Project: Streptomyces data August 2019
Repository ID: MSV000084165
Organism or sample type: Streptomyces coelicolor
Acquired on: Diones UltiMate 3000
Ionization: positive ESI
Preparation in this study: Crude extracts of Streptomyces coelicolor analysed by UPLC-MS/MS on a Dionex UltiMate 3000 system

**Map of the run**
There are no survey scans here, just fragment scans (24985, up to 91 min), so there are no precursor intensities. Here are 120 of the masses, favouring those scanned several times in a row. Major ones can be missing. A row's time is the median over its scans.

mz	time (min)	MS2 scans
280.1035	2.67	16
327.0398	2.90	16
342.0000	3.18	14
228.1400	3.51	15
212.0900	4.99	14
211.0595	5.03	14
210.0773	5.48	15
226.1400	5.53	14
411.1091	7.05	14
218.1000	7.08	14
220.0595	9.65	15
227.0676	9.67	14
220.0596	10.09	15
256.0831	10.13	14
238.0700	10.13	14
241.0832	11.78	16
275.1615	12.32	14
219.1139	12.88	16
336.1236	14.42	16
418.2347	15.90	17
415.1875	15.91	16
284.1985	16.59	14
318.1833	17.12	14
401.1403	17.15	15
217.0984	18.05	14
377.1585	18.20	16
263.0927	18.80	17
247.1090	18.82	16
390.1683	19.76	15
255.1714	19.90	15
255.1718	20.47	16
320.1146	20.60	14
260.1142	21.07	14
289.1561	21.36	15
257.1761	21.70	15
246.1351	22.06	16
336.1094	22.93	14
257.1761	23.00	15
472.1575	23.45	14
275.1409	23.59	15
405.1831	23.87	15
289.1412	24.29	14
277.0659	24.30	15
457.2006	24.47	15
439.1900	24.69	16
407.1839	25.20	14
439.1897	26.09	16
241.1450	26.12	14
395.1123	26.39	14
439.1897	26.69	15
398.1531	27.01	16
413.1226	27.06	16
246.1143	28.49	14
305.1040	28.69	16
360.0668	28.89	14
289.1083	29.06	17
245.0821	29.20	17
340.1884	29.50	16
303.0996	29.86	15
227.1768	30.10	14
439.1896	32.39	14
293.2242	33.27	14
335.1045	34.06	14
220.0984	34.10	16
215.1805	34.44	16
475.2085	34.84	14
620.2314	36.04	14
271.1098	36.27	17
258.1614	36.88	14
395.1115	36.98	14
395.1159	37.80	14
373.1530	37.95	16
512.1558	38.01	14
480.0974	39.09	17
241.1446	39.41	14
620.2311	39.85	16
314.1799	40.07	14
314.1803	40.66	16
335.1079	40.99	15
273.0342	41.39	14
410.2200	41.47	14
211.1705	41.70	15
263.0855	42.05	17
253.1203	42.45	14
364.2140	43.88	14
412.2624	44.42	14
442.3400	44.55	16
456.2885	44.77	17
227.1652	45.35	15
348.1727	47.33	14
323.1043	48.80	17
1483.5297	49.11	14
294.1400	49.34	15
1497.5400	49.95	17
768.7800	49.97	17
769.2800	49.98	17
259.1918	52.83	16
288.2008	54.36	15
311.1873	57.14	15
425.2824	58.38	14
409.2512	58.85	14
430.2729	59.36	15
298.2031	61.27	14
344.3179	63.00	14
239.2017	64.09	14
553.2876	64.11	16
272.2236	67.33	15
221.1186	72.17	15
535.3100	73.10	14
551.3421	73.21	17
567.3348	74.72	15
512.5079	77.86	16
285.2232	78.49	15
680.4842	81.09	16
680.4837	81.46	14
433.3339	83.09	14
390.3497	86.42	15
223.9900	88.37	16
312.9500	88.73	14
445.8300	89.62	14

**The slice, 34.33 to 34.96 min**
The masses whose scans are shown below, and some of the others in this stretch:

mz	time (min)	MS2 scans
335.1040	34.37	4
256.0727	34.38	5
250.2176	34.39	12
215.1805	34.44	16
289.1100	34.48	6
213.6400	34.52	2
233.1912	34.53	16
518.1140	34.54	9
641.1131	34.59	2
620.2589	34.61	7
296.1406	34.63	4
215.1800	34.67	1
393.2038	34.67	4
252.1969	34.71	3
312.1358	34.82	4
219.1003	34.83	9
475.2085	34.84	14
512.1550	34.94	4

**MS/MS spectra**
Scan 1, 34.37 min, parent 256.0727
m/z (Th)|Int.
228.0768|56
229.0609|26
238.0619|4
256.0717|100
Likely formula C13H9N3O3 ([M+H]+, ion C13H10N3O3+).
Peaks: m/z 228.0768 C12H10N3O2+ loss of CO; m/z 229.0609 C12H9N2O3+ loss of HCN; m/z 238.0619 C13H8N3O2+ loss of H2O; m/z 256.0717 C13H10N3O3+ (precursor)
Possible structures for C13H9N3O3 [M+H]+ (probability): 48% 1-carbamoyl-9H-pyrido[3,4-b]indole-3-carboxylic acid, NC(=O)c1nc(C(=O)O)cc2c1[nH]c1ccccc12; 52% none of these

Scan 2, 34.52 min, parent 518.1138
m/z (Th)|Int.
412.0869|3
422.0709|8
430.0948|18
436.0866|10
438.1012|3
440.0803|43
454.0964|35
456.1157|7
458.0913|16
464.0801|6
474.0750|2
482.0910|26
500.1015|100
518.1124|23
Ion formula probably C24H24NO10S+.
Peaks: m/z 422.0709 C22H16NO6S+; m/z 436.0866 C23H18NO6S+; m/z 440.0803 C22H18NO7S+ loss of C2H6O3; m/z 454.0964 C23H20NO7S+ loss of CH2O2 + H2O; m/z 458.0913 C22H20NO8S+ loss of C2H4O2; m/z 464.0801 C24H18NO7S+ loss of 3 H2O; m/z 482.0910 C24H20NO8S+ loss of 2 H2O; m/z 500.1015 C24H22NO9S+ loss of H2O; m/z 518.1124 C24H24NO10S+ (precursor)

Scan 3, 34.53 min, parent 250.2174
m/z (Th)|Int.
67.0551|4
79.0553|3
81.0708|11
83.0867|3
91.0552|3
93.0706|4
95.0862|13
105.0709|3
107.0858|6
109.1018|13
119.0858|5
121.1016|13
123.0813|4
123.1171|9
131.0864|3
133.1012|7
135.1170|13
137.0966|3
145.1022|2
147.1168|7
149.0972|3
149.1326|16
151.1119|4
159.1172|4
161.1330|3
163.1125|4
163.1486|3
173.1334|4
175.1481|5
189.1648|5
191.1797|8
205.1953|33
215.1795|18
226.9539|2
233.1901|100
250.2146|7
Composition C16H28NO+; not identified further.
Peaks: m/z 67.0551 C5H7+; m/z 81.0708 C6H9+; m/z 93.0706 C7H9+; m/z 95.0862 C7H11+; m/z 107.0858 C8H11+; m/z 109.1018 C8H13+; m/z 119.0858 C9H11+; m/z 121.1016 C9H13+; m/z 123.1171 C9H15+; m/z 133.1012 C10H13+; m/z 135.1170 C10H15+; m/z 147.1168 C11H15+; m/z 149.1326 C11H17+; m/z 151.1119 C10H15O+ loss of C6H13N; m/z 175.1481 C13H19+ loss of C3H9NO; m/z 189.1648 C14H21+ loss of C2H7NO; m/z 191.1797 C14H23+ loss of C2H5NO; m/z 205.1953 C15H25+ loss of CH3NO; m/z 215.1795 C16H23+ loss of H2O + NH3; m/z 233.1901 C16H25O+ loss of NH3; m/z 250.2146 C16H28NO+ (precursor)

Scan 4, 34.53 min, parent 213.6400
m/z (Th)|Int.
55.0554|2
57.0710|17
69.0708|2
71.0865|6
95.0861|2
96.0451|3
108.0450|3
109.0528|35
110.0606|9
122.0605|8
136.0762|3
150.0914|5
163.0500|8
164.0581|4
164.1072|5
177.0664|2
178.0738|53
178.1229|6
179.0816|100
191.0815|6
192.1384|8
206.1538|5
No confident formula. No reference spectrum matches.

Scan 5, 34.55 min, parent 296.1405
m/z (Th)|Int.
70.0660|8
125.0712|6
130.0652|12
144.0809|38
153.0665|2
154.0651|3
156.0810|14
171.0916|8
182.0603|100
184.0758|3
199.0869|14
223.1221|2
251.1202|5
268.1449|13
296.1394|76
Likely formula C17H17N3O2 ([M+H]+, ion C17H18N3O2+).
Peaks: m/z 70.0660 C4H8N+; m/z 125.0712 C6H9N2O+; m/z 130.0652 C9H8N+; m/z 144.0809 C10H10N+; m/z 156.0810 C11H10N+; m/z 171.0916 C11H11N2+; m/z 182.0603 C12H8NO+; m/z 199.0869 C12H11N2O+ loss of C5H7NO; m/z 268.1449 C16H18N3O+ loss of CO; m/z 296.1394 C17H18N3O2+ (precursor)
Possible structures for C17H17N3O2 [M+H]+ (probability): 48% O=C1C2Cc3c([nH]c4ccccc34)CN2C(=O)C2CCCN12; 5% Cc1[nH]c2ccccc2c1C=C1NC(=O)C2CCCN2C1=O; 4% O=C1C2Cc3c([nH]c4ccccc34)CN2C(=O)CN1C1CC1; 43% none of these

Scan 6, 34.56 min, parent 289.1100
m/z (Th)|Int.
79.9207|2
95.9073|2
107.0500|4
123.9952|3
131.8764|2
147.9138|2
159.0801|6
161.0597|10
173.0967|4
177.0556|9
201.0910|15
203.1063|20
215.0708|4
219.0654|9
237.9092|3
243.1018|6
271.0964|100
Likely formula C16H16O5 ([M+H]+, ion C16H17O5+).
Peaks: m/z 159.0801 C11H11O+; m/z 161.0597 C10H9O2+; m/z 177.0556 C10H9O3+; m/z 201.0910 C13H13O2+ loss of C3H4O3; m/z 203.1063 C13H15O2+ loss of C3H2O3; m/z 215.0708 C13H11O3+ loss of C3H6O2; m/z 219.0654 C12H11O4+ loss of C4H6O; m/z 243.1018 C15H15O3+ loss of CH2O2; m/z 271.0964 C16H15O4+ loss of H2O

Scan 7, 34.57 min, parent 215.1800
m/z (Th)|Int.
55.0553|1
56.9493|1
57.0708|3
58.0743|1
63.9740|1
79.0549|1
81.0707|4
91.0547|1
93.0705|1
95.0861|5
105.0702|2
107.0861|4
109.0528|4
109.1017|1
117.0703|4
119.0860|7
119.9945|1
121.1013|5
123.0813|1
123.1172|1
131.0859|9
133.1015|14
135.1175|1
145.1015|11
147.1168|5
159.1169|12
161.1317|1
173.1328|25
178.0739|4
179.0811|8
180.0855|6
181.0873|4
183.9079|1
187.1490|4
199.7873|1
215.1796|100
Composition C16H23+; not identified further.
Peaks: m/z 57.0708 C4H9+; m/z 79.0549 C6H7+; m/z 81.0707 C6H9+; m/z 91.0547 C7H7+; m/z 93.0705 C7H9+; m/z 95.0861 C7H11+; m/z 105.0702 C8H9+; m/z 107.0861 C8H11+; m/z 109.1017 C8H13+; m/z 117.0703 C9H9+ loss of C7H14; m/z 119.0860 C9H11+ loss of C7H12; m/z 121.1013 C9H13+ loss of C7H10; m/z 131.0859 C10H11+ loss of C6H12; m/z 133.1015 C10H13+ loss of C6H10; m/z 135.1175 C10H15+ loss of C6H8; m/z 145.1015 C11H13+ loss of C5H10; m/z 147.1168 C11H15+ loss of C5H8; m/z 159.1169 C12H15+ loss of C4H8; m/z 173.1328 C13H17+ loss of C3H6; m/z 187.1490 C14H19+ loss of C2H4; m/z 215.1796 C16H23+ (precursor)

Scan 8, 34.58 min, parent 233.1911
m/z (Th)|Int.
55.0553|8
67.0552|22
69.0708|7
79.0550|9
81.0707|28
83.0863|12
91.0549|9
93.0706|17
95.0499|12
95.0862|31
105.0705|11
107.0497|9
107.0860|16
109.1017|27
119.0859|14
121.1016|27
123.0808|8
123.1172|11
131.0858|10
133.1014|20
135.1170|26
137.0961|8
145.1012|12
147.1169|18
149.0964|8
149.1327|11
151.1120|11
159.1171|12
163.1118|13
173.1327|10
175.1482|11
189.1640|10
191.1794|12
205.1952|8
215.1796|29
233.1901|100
Composition C16H25O+; not identified further.
Peaks: m/z 55.0553 C4H7+; m/z 67.0552 C5H7+; m/z 69.0708 C5H9+; m/z 79.0550 C6H7+; m/z 81.0707 C6H9+; m/z 83.0863 C6H11+; m/z 91.0549 C7H7+; m/z 93.0706 C7H9+; m/z 95.0499 C6H7O+; m/z 95.0862 C7H11+; m/z 105.0705 C8H9+; m/z 107.0497 C7H7O+; m/z 107.0860 C8H11+; m/z 109.1017 C8H13+; m/z 119.0859 C9H11+; m/z 121.1016 C9H13+; m/z 123.0808 C8H11O+; m/z 123.1172 C9H15+; m/z 131.0858 C10H11+; m/z 133.1014 C10H13+; m/z 135.1170 C10H15+ loss of C6H10O; m/z 137.0961 C9H13O+ loss of C7H12; m/z 145.1012 C11H13+ loss of C5H12O; m/z 147.1169 C11H15+ loss of C5H10O; m/z 149.0964 C10H13O+ loss of C6H12; m/z 149.1327 C11H17+ loss of C5H8O; m/z 151.1120 C10H15O+ loss of C6H10; m/z 159.1171 C12H15+ loss of C4H10O; m/z 163.1118 C11H15O+ loss of C5H10; m/z 173.1327 C13H17+ loss of C3H8O; m/z 175.1482 C13H19+ loss of C3H6O; m/z 189.1640 C14H21+ loss of C2H4O; m/z 191.1794 C14H23+ loss of C2H2O; m/z 205.1952 C15H25+ loss of CO; m/z 215.1796 C16H23+ loss of H2O; m/z 233.1901 C16H25O+ (precursor)

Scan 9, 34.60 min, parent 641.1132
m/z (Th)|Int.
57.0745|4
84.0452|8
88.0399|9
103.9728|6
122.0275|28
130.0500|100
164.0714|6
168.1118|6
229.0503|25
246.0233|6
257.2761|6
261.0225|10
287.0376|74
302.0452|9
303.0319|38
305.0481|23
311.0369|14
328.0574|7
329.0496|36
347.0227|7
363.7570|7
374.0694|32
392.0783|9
Low-mass fragments fit 130.0500 C5H8NO3+, 88.0399 C3H6NO2+, 84.0452 C4H6NO+. No confident formula. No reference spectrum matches.

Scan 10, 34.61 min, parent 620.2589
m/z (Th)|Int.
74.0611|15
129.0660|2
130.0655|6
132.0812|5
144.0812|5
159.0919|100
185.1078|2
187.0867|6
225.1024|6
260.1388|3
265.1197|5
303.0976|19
Low-mass fragments fit 159.0919 C10H11N2+, 132.0812 C9H10N+, 130.0655 C9H8N+, 74.0611 C3H8NO+. No confident formula. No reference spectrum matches.

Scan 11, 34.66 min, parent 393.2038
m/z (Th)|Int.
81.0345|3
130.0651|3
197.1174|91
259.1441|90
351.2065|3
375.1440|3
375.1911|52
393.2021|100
Likely formula C20H28N2O6 ([M+H]+, ion C20H29N2O6+).
Peaks: m/z 197.1174 C11H17O3+; m/z 259.1441 C15H19N2O2+; m/z 375.1911 C20H27N2O5+ loss of H2O; m/z 393.2021 C20H29N2O6+ (precursor)
Possible structures for C20H28N2O6 [M+H]+ (probability): 48% Hunanamycin A, Cc1cc2c3c(c1C)C(C)(C)CCn3c(=O)c(=O)n2CC(O)C(O)C(O)CO; 12% Cc1cc2nc(OCC(O)C(O)C(O)CO)c(=O)n3c2c(c1C)C(C)(C)CC3; 40% none of these

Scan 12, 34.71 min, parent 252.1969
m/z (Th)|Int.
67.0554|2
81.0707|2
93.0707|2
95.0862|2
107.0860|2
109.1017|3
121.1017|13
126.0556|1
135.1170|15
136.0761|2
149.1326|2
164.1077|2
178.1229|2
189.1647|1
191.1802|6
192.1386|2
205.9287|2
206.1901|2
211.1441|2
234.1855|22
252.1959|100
Composition C15H26NO2+; not identified further.
Peaks: m/z 81.0707 C6H9+; m/z 93.0707 C7H9+; m/z 95.0862 C7H11+; m/z 107.0860 C8H11+; m/z 109.1017 C8H13+; m/z 121.1017 C9H13+; m/z 126.0556 C6H8NO2+; m/z 135.1170 C10H15+; m/z 136.0761 C8H10NO+; m/z 149.1326 C11H17+; m/z 164.1077 C10H14NO+ loss of C5H12O; m/z 178.1229 C11H16NO+ loss of C4H10O; m/z 189.1647 C14H21+ loss of CH5NO2; m/z 191.1802 C14H23+ loss of CH3NO2; m/z 192.1386 C12H18NO+ loss of C3H8O; m/z 206.1901 C14H24N+ loss of CH2O2; m/z 234.1855 C15H24NO+ loss of H2O; m/z 252.1959 C15H26NO2+ (precursor)

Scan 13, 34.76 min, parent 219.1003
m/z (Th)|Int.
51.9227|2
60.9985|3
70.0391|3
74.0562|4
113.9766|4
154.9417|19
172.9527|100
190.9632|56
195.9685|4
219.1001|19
Reads as inorganic or metal-containing ion.

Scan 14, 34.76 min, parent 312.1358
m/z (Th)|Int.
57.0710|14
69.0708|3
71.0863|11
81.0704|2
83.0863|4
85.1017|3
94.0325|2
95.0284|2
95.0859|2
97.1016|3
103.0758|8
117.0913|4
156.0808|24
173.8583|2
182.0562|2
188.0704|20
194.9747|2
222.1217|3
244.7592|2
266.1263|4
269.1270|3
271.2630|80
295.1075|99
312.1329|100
Precursor loses NH3 to 295.1075. Low-mass fragments fit 156.0808 C11H10N+, 103.0758 C5H11O2+, 71.0863 C5H11+. No confident formula. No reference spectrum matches.

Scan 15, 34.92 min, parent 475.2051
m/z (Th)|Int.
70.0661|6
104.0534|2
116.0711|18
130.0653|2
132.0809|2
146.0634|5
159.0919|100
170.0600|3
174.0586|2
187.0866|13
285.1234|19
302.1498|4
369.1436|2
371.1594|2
Likely formula C23H30N4O5S ([M+H]+, ion C23H31N4O5S+). Likely class: Carboxylic acids and derivatives.
Peaks: m/z 70.0661 C4H8N+; m/z 116.0711 C5H10NO2+; m/z 146.0634 C6H12NOS+; m/z 159.0919 C10H11N2+; m/z 187.0866 C11H11N2O+
Possible structures for C23H30N4O5S [M+H]+ (probability): 22% CSCCC(NC(C)=O)C(=O)NC(Cc1c[nH]c2ccccc12)C(=O)N1CCCC1C(=O)O (in silico); 78% none of these

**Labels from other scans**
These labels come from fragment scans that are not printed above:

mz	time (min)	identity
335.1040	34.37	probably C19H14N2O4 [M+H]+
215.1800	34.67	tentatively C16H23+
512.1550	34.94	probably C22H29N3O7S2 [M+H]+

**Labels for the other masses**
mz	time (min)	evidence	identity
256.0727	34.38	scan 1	probably C13H9N3O3 [M+H]+
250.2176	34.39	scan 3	C16H28NO+
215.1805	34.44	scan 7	C16H23+
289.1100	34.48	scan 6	probably C16H16O5 [M+H]+
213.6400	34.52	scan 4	unlabelled
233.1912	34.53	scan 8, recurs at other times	C16H25O+ (perhaps background, or a peak's tail)
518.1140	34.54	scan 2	tentatively C24H24NO10S+
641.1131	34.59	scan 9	unlabelled
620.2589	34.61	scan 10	unlabelled
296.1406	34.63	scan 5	probably C17H17N3O2 [M+H]+
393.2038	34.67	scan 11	probably C20H28N2O6 [M+H]+
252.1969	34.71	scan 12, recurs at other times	C15H26NO2+ (perhaps background, or a peak's tail)
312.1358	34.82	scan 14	unlabelled
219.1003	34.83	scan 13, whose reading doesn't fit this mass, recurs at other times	unlabelled (perhaps background, or a peak's tail)
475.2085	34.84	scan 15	probably C23H30N4O5S [M+H]+